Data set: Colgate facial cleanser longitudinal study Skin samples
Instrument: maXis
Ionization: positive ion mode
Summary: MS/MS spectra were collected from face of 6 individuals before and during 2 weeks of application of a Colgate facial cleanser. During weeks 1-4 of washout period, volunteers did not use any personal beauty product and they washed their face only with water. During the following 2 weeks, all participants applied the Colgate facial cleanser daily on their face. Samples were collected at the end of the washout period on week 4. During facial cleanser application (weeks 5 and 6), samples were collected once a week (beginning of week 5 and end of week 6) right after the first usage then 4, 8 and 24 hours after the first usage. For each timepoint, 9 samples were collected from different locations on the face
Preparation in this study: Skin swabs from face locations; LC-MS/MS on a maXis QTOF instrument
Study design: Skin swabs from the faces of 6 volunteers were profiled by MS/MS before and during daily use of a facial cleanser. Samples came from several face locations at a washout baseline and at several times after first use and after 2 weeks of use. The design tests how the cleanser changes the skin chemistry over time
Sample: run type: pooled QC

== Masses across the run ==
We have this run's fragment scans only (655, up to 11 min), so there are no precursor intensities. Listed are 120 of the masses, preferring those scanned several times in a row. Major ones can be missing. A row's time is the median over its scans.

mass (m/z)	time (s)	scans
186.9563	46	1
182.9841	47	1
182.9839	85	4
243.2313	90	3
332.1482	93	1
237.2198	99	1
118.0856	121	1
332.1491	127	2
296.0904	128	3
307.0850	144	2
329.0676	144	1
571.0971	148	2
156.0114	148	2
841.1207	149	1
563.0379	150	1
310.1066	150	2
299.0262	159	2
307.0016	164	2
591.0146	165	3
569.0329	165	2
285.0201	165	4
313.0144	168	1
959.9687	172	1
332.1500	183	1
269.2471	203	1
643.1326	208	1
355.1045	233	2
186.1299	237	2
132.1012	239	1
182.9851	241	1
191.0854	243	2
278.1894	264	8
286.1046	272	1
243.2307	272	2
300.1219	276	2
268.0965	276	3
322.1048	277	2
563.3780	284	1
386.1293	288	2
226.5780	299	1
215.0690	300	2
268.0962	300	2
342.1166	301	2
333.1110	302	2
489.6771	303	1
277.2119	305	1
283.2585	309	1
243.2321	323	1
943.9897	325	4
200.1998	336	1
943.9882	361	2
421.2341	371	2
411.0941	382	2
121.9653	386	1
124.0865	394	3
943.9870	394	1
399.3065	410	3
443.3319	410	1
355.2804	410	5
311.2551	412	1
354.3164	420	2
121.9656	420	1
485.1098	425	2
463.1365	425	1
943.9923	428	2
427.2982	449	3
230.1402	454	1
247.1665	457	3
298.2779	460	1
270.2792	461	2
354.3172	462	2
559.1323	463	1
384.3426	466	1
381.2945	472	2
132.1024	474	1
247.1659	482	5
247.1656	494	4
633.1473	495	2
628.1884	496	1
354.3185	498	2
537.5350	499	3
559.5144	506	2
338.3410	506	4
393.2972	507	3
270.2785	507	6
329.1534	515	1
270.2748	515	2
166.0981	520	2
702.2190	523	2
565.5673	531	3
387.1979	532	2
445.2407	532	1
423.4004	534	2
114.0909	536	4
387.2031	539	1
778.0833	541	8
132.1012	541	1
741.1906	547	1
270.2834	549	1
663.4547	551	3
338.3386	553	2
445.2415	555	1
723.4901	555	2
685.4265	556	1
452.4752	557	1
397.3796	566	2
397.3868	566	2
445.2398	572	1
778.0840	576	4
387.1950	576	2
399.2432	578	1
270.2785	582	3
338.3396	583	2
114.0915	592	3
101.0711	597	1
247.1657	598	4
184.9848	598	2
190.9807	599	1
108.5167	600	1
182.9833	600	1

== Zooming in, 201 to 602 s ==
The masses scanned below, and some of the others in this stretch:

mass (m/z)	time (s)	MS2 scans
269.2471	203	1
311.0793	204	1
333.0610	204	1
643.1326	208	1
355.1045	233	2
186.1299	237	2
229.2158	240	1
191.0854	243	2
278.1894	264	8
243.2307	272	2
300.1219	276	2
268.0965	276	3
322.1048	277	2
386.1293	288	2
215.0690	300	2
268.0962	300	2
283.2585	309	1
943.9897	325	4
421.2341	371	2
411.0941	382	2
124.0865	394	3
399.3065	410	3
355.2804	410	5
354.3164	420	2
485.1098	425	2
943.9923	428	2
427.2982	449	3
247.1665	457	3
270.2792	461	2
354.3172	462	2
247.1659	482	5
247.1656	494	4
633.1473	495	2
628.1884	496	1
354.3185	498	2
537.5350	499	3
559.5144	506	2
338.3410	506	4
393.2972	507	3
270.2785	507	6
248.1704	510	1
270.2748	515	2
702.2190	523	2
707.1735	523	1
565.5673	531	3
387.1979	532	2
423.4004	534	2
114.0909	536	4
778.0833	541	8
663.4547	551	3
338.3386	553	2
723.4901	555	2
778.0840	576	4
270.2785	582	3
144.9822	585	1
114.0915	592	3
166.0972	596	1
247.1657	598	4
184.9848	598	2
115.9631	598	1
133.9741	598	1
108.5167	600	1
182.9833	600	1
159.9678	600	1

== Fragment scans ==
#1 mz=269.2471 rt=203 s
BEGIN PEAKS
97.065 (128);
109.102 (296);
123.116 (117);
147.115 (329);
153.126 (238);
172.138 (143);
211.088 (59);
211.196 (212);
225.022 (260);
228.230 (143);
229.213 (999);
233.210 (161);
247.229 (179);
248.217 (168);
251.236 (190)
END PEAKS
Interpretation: C17H33O2+; most likely C17H32O2 as [M+H]+. No structure assigned. Some main peaks are unassigned, so the spectrum may be mixed.

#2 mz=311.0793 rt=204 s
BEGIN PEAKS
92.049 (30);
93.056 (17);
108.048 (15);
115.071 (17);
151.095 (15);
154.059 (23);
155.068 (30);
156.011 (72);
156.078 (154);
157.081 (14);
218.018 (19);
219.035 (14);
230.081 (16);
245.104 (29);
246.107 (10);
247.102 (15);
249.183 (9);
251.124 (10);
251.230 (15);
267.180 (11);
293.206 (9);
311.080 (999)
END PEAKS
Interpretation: Tentative: Sulfadimethoxine (C12H14N4O4S, [M+H]+), COc1cc(NS(=O)(=O)c2ccc(N)cc2)nc(OC)n1, or a close isomer. Belongs to Benzene and substituted derivatives.
Peak formulas, by exact mass: 311.080 C12H15N4O4S+ (precursor) | 245.104 C12H13N4O2+ (loss of H2O2S) | 156.011 C6H6NO2S+ | 108.048 C3H10NOS+ | 92.049 C6H6N+

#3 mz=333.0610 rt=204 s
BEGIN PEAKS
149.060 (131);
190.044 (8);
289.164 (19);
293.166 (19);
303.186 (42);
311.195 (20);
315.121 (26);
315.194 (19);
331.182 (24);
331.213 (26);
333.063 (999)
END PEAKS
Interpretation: Elutes with scan 2, and together they fit one molecule, C12H14N4O4S, as [M+H]+ there and [M+Na]+ here. The ion is then C12H14N4NaO4S+.

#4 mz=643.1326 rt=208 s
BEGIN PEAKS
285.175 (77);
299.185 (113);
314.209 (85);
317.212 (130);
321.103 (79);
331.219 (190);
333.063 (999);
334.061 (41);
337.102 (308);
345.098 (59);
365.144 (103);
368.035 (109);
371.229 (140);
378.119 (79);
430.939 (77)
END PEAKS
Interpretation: Appears at about the same time as scan 2, and the two masses fit one molecule, C12H14N4O4S, as [M+H]+ there and [2M+Na]+ here. The ion is then C24H28N8NaO8S2+.

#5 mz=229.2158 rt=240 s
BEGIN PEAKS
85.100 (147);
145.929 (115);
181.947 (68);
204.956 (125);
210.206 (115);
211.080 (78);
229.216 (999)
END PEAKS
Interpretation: Best ion formula, uncertain: C14H29O2+.

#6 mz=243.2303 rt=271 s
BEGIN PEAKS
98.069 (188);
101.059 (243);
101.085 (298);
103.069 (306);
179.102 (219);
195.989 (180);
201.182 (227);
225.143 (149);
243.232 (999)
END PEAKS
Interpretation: Best ion formula, uncertain: C15H31O2+. This scan alone may not settle the call.

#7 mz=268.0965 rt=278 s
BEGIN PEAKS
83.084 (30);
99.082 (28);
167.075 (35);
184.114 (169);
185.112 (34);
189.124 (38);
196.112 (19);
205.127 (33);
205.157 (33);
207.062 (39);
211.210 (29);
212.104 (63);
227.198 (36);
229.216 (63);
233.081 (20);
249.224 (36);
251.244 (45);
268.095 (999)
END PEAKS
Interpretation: Best ion formula, uncertain: C16H14NO3+.

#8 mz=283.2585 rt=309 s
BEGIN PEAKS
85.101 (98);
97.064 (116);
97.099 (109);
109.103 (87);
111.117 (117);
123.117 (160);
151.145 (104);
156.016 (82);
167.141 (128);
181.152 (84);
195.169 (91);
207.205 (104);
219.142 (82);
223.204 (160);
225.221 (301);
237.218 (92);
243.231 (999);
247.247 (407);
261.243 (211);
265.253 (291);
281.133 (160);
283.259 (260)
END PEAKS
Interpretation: Formula: undetermined. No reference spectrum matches.

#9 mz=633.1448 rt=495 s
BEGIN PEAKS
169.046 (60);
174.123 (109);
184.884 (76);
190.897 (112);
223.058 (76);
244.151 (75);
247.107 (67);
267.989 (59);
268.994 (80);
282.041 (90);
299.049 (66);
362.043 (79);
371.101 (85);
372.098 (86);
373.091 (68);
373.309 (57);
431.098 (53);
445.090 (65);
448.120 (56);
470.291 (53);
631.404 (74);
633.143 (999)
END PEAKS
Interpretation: Best ion formula, uncertain: C27H30NaO16+. This ion alone may not settle the call.
Peak formulas, by exact mass: 633.143 C27H30NaO16+ (precursor) | 445.090 C25H17O8+ | 247.107 C16H16NaO+ | 169.046 C6H10NaO4+

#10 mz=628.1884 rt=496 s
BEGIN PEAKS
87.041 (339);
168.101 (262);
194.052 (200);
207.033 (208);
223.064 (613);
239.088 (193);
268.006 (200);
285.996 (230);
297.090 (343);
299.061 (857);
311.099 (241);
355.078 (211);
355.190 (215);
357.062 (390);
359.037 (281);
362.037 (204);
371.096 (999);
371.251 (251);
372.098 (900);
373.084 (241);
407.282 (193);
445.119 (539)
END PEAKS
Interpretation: Best ion formula, uncertain: C27H34NO16+.
Peak formulas, by exact mass: 445.119 C15H25O15+ | 371.096 C16H19O10+ | 362.037 C12H12NO12+ | 359.037 C17H11O9+ | 357.062 C18H13O8+ | 355.190 C22H27O4+ | 355.078 C19H15O7+ | 299.061 C9H15O11+ | 297.090 C21H13O2+ | 168.101 C9H14NO2+

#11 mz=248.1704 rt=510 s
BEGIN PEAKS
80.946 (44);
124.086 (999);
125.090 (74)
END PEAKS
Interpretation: Best ion formula, uncertain: C12H19N6+. What was isolated is the M+1 isotope of that ion.

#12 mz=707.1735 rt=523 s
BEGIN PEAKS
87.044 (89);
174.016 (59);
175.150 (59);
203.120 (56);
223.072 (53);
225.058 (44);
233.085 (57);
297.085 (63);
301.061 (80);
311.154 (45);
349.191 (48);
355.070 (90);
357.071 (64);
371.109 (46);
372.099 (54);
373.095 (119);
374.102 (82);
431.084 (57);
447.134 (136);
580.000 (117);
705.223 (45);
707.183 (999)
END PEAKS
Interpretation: Best ion formula, uncertain: C30H36NaO18+. This ion alone may not settle the call.
Peak formulas, by exact mass: 707.183 C30H36NaO18+ (precursor) | 223.072 C13H12NaO2+ | 87.044 C4H7O2+

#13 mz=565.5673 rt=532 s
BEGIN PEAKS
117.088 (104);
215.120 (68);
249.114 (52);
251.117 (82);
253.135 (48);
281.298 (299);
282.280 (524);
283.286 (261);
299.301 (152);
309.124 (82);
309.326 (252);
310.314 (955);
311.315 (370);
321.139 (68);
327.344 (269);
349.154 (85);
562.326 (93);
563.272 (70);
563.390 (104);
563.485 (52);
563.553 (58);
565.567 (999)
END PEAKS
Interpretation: The ion is C36H73N2O2+. This scan alone may not settle the call. Some main peaks are unassigned, so the spectrum may be mixed.

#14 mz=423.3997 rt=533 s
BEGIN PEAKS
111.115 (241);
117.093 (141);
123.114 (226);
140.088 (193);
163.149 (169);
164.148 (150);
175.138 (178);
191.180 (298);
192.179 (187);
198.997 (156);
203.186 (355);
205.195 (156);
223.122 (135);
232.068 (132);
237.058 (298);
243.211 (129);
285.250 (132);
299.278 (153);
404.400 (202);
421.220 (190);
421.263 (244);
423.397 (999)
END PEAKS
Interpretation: Best ion formula, uncertain: C31H51+. This spectrum alone may not be enough to confirm it. Some main peaks are unassigned, so the spectrum may be mixed.

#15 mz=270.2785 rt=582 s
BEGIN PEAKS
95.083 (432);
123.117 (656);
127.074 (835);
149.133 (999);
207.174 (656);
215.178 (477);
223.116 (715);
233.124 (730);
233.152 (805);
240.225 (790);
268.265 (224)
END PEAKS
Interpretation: Formula: undetermined. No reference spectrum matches.

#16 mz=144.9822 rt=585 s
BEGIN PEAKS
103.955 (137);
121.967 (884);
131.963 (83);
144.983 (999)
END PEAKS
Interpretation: Best ion formula, uncertain: C5H2N2NaS+. This scan alone may not settle the call. Some main peaks are unassigned, so the spectrum may be mixed.

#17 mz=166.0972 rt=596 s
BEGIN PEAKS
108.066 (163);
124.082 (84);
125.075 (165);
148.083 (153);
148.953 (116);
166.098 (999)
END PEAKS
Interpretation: Best ion formula, uncertain: C8H12N3O+. This scan alone may not settle the call.

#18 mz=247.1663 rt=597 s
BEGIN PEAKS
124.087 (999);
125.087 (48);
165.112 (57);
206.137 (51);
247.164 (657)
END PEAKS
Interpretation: The ion is C12H19N6+. This scan alone may not settle the call.
Peak formulas, by exact mass: 247.164 C12H19N6+ (precursor) | 165.112 C8H13N4+ (loss of C4H6N2) | 124.087 C6H10N3+

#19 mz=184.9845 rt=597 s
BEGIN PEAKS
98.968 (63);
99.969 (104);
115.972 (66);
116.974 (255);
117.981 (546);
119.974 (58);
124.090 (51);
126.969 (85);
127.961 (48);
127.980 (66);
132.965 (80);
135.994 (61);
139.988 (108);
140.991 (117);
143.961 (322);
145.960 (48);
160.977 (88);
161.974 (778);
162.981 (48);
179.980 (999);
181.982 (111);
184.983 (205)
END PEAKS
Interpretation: Likely inorganic or metal-containing ion.

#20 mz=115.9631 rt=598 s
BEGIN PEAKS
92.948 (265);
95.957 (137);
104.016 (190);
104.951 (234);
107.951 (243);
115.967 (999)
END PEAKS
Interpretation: Likely inorganic or metal-containing ion. This scan alone may not settle the call.

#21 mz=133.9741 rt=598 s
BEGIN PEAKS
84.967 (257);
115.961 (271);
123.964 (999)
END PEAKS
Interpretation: Likely inorganic or metal-containing ion.

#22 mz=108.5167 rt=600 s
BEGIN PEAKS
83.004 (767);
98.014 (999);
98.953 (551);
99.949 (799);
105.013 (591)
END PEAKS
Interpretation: Likely inorganic or metal-containing ion. This scan alone may not settle the call.

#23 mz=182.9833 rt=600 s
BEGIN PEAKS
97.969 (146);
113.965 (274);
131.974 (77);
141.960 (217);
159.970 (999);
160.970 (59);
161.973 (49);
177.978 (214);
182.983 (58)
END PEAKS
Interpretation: Likely inorganic or metal-containing ion.

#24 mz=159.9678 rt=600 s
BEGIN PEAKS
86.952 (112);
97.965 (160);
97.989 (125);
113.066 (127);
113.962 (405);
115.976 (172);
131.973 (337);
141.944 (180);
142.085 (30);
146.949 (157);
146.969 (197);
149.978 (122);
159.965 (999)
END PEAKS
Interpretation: Likely inorganic or metal-containing ion. This scan alone may not settle the call.

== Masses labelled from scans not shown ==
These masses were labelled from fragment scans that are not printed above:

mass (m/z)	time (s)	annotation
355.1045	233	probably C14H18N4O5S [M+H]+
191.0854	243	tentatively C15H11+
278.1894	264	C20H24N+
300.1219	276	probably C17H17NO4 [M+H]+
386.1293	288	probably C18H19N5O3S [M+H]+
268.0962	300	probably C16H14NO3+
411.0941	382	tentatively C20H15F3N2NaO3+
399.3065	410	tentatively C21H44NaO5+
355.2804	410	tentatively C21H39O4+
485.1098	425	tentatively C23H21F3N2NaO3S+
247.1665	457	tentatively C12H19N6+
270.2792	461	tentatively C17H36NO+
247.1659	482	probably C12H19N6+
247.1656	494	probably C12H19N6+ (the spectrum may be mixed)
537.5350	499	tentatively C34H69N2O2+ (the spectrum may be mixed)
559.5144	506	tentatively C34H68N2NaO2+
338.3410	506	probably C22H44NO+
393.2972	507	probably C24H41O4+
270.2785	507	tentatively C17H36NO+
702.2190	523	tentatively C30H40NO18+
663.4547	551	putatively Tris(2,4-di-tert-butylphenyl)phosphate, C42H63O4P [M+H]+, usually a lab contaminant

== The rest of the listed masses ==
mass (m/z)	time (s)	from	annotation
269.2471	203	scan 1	probably C17H32O2 [M+H]+ (the spectrum may be mixed)
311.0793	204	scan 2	tentatively Sulfadimethoxine or an isomer, C12H14N4O4S [M+H]+, often an added standard
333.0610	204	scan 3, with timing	probably [M+Na]+ of the molecule that gives 311.0793 (tentatively Sulfadimethoxine or an isomer), often an added standard
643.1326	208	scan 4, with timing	probably [2M+Na]+ of the molecule that gives 311.0793 (tentatively Sulfadimethoxine or an isomer), often an added standard
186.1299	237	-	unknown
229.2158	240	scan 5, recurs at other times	tentatively C14H29O2+ (perhaps background, or a peak's tail)
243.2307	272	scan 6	tentatively C15H31O2+
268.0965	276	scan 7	tentatively C16H14NO3+
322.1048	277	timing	probably [M+Na]+ of the molecule that gives 300.1219 (C17H17NO4)
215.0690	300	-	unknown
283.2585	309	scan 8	unknown
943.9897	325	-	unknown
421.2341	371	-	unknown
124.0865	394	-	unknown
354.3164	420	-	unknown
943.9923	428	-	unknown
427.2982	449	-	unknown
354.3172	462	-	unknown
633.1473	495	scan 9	tentatively C27H30NaO16+
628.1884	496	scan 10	tentatively C27H34NO16+
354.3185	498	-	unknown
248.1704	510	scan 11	perhaps an isotope peak of C12H19N6+
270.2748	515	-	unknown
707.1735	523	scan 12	tentatively C30H36NaO18+
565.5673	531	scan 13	probably C36H73N2O2+ (the spectrum may be mixed)
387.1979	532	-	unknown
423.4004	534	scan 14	tentatively C31H51+ (the spectrum may be mixed)
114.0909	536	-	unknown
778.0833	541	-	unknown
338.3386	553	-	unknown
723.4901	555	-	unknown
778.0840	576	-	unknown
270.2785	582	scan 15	unknown
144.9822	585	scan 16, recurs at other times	tentatively C5H2N2NaS+ (the spectrum may be mixed) (perhaps background, or a peak's tail)
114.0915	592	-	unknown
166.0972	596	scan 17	tentatively C8H12N3O+
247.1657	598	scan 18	probably C12H19N6+
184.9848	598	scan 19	probably an inorganic or metal-containing ion
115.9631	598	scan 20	probably an inorganic or metal-containing ion
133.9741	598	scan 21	probably an inorganic or metal-containing ion
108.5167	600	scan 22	probably an inorganic or metal-containing ion
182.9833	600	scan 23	probably an inorganic or metal-containing ion
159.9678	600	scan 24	probably an inorganic or metal-containing ion

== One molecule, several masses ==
- At 204 s, 3 masses probably come from one molecule, tentatively Sulfadimethoxine or an isomer (C12H14N4O4S), often an added standard: 311.0793 [M+H]+, 333.0610 [M+Na]+ and 643.1326 [2M+Na]+.
- At 276 s, 2 masses probably come from one molecule, C17H17NO4: 300.1219 [M+H]+ and 322.1048 [M+Na]+.